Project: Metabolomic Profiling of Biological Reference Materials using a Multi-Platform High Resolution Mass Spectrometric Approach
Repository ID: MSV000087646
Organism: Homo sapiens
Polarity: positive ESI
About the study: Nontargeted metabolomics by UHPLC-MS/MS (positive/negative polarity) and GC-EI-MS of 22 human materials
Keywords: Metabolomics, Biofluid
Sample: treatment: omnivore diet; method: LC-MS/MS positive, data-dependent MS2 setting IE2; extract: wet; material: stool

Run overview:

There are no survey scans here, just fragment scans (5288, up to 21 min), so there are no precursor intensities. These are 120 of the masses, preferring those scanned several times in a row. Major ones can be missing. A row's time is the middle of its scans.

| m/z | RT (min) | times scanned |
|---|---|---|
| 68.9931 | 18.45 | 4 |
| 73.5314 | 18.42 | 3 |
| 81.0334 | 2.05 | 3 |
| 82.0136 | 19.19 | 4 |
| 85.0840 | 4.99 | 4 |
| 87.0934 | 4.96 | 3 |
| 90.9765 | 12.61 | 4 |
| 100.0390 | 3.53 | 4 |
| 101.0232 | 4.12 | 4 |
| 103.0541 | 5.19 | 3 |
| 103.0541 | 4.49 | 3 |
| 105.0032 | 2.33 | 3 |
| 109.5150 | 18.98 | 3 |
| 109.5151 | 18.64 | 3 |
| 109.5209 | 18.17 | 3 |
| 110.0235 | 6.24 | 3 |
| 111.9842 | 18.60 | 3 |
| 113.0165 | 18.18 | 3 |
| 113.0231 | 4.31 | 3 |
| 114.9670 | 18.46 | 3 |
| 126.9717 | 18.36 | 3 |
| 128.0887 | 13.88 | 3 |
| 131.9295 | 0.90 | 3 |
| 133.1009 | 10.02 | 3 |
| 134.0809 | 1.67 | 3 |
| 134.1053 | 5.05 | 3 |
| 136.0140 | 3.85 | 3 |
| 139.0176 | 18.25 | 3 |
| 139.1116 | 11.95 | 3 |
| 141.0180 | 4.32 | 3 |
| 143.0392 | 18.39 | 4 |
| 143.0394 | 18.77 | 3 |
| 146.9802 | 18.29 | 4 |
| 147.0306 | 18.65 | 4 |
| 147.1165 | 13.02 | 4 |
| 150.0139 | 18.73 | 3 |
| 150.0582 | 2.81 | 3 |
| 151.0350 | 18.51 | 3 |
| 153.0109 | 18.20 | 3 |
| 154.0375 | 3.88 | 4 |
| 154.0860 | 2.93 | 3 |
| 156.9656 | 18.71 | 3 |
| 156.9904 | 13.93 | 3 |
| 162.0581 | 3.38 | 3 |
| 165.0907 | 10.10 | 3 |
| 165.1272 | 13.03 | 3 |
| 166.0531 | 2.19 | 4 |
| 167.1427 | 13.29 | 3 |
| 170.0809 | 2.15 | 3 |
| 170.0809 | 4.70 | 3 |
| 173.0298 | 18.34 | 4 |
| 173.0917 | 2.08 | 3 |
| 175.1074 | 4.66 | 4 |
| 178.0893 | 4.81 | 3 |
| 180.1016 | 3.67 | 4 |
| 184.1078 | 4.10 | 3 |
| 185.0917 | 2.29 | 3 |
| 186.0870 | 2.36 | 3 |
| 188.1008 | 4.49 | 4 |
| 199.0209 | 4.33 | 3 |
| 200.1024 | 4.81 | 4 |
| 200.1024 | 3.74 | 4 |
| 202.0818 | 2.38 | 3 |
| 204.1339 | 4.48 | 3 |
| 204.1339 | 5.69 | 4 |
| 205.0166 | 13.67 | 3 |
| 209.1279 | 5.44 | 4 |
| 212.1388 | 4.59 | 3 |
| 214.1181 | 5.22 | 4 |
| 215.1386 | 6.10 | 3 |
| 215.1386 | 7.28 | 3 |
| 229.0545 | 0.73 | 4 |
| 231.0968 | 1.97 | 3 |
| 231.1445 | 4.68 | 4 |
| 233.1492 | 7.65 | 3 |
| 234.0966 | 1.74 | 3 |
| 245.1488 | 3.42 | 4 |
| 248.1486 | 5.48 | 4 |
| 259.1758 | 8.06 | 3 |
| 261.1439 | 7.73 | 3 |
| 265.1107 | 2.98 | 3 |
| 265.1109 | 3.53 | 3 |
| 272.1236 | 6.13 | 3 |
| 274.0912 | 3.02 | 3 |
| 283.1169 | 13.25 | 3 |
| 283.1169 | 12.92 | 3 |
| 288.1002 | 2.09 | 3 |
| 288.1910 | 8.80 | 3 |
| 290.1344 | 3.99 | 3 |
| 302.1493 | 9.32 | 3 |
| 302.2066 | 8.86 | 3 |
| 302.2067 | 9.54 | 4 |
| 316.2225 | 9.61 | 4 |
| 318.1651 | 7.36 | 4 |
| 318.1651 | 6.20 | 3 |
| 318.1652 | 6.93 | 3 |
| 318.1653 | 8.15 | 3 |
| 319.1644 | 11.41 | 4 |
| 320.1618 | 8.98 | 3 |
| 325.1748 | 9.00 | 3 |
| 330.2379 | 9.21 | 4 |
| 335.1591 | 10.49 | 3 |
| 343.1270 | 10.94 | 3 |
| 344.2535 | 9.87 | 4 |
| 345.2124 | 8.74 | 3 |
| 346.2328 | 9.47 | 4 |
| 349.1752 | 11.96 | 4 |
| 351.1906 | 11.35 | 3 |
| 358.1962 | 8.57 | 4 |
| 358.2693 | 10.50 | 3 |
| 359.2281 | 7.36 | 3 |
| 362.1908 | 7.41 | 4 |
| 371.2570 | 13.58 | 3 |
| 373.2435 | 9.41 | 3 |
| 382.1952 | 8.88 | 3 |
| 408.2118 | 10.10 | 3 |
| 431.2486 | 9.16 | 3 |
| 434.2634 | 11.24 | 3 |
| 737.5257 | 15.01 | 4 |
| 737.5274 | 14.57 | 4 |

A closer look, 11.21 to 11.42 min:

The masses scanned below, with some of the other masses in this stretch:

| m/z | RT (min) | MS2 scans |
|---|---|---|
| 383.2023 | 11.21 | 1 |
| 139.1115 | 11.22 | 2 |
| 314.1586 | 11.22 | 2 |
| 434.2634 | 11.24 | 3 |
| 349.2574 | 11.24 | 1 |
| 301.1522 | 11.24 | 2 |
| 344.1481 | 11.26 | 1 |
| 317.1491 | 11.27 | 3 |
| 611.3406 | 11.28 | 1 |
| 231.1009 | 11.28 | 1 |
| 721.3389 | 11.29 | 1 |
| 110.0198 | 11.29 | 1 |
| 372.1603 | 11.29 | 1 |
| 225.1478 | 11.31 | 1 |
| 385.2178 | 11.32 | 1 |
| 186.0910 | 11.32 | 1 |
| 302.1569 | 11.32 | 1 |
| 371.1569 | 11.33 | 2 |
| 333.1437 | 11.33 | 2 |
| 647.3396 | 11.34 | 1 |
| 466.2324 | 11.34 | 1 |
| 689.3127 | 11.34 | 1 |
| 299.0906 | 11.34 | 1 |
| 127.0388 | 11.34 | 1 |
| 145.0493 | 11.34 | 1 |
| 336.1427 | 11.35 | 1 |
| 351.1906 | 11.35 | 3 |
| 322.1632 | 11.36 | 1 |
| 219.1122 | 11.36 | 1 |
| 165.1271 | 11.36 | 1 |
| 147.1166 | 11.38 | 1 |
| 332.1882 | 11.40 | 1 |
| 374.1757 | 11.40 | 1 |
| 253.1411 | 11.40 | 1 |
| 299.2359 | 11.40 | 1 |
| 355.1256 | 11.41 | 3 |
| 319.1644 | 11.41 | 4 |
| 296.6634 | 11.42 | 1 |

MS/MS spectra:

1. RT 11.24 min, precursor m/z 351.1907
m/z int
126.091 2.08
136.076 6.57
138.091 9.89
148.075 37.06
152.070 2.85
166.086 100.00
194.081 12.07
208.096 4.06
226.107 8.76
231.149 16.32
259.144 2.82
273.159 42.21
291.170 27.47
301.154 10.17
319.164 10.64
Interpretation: Best ion formula, uncertain: C18H27N2O5+. (p = 0.64).
Fragment ions:
- 319.164 C17H23N2O4+ (loss of CH4O)
- 301.154 C17H21N2O3+
- 291.170 C16H23N2O3+ (loss of C2H4O2)
- 273.159 C16H21N2O2+ (loss of C2H6O3)
- 231.149 C14H19N2O+
- 226.107 C11H16NO4+
- 208.096 C11H14NO3+
- 194.081 C10H12NO3+
- 166.086 C9H12NO2+
- 148.075 C9H10NO+
- 138.091 C8H12NO+
- 136.076 C8H10NO+

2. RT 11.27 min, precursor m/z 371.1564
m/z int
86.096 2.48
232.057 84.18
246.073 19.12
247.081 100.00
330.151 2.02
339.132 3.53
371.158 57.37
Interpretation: Formula: undetermined. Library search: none.

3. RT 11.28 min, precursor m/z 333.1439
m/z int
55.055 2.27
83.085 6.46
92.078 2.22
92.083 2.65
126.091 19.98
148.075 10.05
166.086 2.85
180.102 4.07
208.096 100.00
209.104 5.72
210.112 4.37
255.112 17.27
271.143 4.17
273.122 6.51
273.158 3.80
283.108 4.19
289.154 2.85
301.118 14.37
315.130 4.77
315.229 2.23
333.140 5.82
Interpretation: Ion C17H21N2O5+, likely [M+H]+ of C17H20N2O5; structure open. This scan alone may not settle the call. (p = 0.90).
Fragment ions:
- 333.140 precursor
- 301.118 C16H17N2O4+ (loss of CH4O)
- 283.108 C16H15N2O3+
- 273.122 C15H17N2O3+ (loss of C2H4O2)
- 271.143 C16H19N2O2+ (loss of CH2O3)
- 255.112 C15H15N2O2+ (loss of C2H6O3)
- 210.112 C11H16NO3+
- 208.096 C11H14NO3+
- 180.102 C10H14NO2+
- 148.075 C9H10NO+
- 126.091 C7H12NO+
- 83.085 C6H11+

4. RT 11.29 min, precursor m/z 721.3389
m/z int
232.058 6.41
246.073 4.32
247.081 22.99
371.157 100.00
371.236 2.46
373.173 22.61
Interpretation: Best ion formula, uncertain: C35H54NaO14+. Another ion of the same compound would help confirm this.

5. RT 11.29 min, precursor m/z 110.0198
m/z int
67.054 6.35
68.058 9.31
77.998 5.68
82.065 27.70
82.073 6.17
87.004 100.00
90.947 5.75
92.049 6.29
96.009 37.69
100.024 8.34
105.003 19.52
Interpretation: Likely inorganic or metal-containing ion. This scan alone may not settle the call. (p = 0.90)

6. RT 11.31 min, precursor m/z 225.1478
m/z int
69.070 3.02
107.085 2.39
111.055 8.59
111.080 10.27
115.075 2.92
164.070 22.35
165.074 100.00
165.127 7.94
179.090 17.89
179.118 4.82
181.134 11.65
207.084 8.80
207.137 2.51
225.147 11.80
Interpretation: Best ion formula, uncertain: C13H21O3+. The call may need more than this one scan.

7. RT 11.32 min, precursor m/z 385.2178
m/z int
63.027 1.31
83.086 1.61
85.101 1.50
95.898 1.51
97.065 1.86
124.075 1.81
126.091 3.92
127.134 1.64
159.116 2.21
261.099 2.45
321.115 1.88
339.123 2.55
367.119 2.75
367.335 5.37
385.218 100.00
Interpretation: Low-mass fragments fit 159.116 C12H15+, 126.091 C7H12NO+, 97.065 C6H9O+, 85.101 C6H13+, 83.086 C6H11+. Formula: undetermined. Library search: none.

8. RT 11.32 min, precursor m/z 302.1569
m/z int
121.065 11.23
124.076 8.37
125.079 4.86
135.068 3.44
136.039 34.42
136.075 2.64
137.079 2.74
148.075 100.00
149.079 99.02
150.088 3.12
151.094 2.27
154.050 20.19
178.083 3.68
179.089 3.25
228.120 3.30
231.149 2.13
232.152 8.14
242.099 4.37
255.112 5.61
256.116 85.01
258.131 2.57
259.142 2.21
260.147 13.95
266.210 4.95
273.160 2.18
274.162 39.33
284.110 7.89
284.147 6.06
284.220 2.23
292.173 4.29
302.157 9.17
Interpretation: Best ion formula, uncertain: C17H21N2O3+. What was isolated is the M+1 isotope of that ion.

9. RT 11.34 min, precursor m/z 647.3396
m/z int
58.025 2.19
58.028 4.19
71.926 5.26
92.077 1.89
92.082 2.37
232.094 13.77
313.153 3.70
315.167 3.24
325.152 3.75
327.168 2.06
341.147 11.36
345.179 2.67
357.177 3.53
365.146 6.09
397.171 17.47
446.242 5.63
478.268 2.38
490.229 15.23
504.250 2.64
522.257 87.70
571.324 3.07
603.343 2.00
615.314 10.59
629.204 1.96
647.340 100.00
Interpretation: Ion C34H48N4NaO7+, likely [M+Na]+ of C34H48N4O7; structure open. Another ion of the same compound would help confirm this. (p = 0.76).
Fragment ions:
- 647.340 precursor
- 615.314 C33H44N4NaO6+ (loss of CH4O)
- 522.257 C27H37N3NaO6+
- 490.229 C26H33N3NaO5+
- 341.147 C17H22N2NaO4+
- 325.152 C17H22N2NaO3+
- 313.153 C18H21N2O3+
- 232.094 C11H15NNaO3+
- 58.028 C2H4NO+

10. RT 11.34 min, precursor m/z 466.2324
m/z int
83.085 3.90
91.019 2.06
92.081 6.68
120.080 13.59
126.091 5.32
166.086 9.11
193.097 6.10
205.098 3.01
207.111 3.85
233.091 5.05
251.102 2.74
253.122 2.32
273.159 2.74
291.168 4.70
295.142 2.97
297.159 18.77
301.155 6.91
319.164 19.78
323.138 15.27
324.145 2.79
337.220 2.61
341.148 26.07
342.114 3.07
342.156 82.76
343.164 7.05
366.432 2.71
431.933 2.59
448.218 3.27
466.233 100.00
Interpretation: Low-mass fragments fit 126.091 C7H12NO+, 120.080 C8H10N+. Commonly read as 120.080 (phenylalanine immonium), though other structures fit. Formula: undetermined. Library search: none.

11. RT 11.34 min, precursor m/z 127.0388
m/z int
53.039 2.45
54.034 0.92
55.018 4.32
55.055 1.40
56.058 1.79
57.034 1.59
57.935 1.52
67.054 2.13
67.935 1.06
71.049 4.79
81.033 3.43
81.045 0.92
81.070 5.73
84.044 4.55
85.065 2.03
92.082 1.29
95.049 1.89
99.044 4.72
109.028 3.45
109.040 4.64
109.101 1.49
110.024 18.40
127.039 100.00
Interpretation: Ion formula C6H7O3+; adduct and structure open.

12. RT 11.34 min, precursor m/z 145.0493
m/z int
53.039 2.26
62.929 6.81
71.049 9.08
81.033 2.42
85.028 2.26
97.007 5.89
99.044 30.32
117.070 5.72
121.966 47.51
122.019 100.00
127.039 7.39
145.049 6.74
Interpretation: Ion formula C6H9O4+; adduct and structure open. Much of the strong signal is not assigned to this ion.

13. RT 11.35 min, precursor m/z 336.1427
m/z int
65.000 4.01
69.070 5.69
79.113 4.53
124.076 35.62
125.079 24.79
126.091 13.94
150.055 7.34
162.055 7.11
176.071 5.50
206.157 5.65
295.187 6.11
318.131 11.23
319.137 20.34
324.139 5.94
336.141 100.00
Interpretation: Losses from the precursor: H2O to 318.131. Low-mass fragments fit 126.091 C7H12NO+, 124.076 C7H10NO+, 69.070 C5H9+. Formula: undetermined. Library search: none.

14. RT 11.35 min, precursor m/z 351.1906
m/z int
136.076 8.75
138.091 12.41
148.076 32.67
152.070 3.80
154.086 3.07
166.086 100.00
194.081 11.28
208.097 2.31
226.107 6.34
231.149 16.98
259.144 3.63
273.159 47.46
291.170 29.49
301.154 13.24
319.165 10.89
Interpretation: Best ion formula, uncertain: C18H27N2O5+. (p = 0.64).
Fragment ions:
- 319.165 C17H23N2O4+ (loss of CH4O)
- 301.154 C17H21N2O3+
- 291.170 C16H23N2O3+ (loss of C2H4O2)
- 273.159 C16H21N2O2+ (loss of C2H6O3)
- 231.149 C14H19N2O+
- 226.107 C11H16NO4+
- 194.081 C10H12NO3+
- 166.086 C9H12NO2+
- 148.076 C9H10NO+
- 138.091 C8H12NO+
- 136.076 C8H10NO+

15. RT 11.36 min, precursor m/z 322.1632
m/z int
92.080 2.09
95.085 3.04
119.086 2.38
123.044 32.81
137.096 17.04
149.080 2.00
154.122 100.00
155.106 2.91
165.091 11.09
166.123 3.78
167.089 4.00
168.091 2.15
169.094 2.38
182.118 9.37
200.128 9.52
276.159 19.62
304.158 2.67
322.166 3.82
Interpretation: Ranked ion formulas (unconfirmed): C17H24NO5+, score 0.58. Top candidate: [M+H]+ of C17H23NO5. Assuming C17H24NO5+: fragments: 276.159 C16H22NO3+, 200.128 C10H18NO3+, 182.118 C10H16NO2+, 165.091 C10H13O2+, 154.122 C9H16NO+, 137.096 C9H13O+, 123.044 C7H7O2+. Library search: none.

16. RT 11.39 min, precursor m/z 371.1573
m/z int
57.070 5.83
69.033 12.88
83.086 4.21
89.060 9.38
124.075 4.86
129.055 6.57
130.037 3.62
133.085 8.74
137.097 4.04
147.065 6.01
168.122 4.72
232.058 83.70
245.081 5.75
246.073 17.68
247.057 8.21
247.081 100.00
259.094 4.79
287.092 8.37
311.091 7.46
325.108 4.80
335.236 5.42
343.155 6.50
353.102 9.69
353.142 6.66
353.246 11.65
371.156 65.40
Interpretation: Best ion formula, uncertain: C18H24N2NaO5+. Another ion of the same compound would help confirm this. (p = 0.67).
Fragment ions:
- 371.156 precursor
- 287.092 C16H15O5+
- 259.094 C13H16NaO4+
- 247.081 C11H14NNaO4+•
- 247.057 C11H12NaO5+
- 246.073 C11H13NNaO4+
- 245.081 C14H13O4+
- 232.058 C10H11NNaO4+
- 147.065 C6H11O4+
- 129.055 C6H9O3+
- 124.075 C7H10NO+
- 83.086 C6H11+
- 69.033 C4H5O+
- 57.070 C4H9+

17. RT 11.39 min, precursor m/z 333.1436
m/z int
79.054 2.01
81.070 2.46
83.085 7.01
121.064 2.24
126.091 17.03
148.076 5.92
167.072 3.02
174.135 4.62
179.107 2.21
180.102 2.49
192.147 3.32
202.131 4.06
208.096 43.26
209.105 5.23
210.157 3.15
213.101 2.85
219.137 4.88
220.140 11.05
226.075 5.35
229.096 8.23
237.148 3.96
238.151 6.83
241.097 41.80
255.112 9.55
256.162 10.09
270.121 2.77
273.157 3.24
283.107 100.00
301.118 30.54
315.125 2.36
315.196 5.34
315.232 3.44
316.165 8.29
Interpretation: Ion C17H21N2O5+, likely [M+H]+ of C17H20N2O5; structure open. This scan alone may not settle the call. (p = 0.89).
Fragment ions:
- 301.118 C16H17N2O4+ (loss of CH4O)
- 283.107 C16H15N2O3+
- 255.112 C15H15N2O2+ (loss of C2H6O3)
- 241.097 C14H13N2O2+ (loss of C3H8O3)
- 229.096 C13H13N2O2+
- 219.137 C14H19O2+
- 208.096 C11H14NO3+
- 148.076 C9H10NO+
- 126.091 C7H12NO+
- 83.085 C6H11+

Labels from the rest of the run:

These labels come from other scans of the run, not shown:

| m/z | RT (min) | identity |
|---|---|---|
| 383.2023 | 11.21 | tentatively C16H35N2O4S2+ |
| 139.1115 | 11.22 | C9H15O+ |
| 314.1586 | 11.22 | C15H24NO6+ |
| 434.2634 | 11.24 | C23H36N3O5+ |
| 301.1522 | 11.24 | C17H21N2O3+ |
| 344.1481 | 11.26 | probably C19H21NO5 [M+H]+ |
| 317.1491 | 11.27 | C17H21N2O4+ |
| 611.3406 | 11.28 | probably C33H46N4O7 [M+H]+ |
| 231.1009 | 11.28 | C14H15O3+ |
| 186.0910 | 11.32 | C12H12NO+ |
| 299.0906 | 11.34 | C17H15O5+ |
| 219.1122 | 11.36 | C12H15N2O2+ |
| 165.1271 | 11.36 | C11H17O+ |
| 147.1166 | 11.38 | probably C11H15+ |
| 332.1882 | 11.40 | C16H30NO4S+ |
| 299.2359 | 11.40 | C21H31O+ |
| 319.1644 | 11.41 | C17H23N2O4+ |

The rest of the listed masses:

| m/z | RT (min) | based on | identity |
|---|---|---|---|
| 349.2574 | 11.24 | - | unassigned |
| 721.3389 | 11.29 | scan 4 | tentatively C35H54NaO14+ |
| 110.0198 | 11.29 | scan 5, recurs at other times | probably an inorganic or metal-containing ion (perhaps background, or a peak's tail) |
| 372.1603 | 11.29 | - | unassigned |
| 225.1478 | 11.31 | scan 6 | tentatively C13H21O3+ |
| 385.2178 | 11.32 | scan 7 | unassigned |
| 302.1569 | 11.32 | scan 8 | perhaps an isotope peak of C17H21N2O3+ |
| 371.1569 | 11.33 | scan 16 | tentatively C18H24N2NaO5+ |
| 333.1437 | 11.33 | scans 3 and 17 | probably C17H20N2O5 [M+H]+ |
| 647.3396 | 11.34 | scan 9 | probably C34H48N4O7 [M+Na]+ |
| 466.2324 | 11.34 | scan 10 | unassigned |
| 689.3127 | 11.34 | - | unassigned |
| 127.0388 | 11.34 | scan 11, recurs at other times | probably C6H7O3+ (perhaps background, or a peak's tail) |
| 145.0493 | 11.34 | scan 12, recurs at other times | probably C6H9O4+ (the spectrum may be mixed) (perhaps background, or a peak's tail) |
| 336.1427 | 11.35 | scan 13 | unassigned |
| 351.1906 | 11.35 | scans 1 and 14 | tentatively C18H27N2O5+ |
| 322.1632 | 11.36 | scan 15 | unassigned |
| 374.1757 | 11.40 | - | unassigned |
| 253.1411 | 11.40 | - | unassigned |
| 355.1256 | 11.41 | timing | probably [M+Na]+ of the molecule that gives 333.1437 (C17H20N2O5) |
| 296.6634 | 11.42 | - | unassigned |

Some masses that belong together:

- At 11.33 min, 2 masses probably come from one molecule, C17H20N2O5: 333.1437 [M+H]+ and 355.1256 [M+Na]+.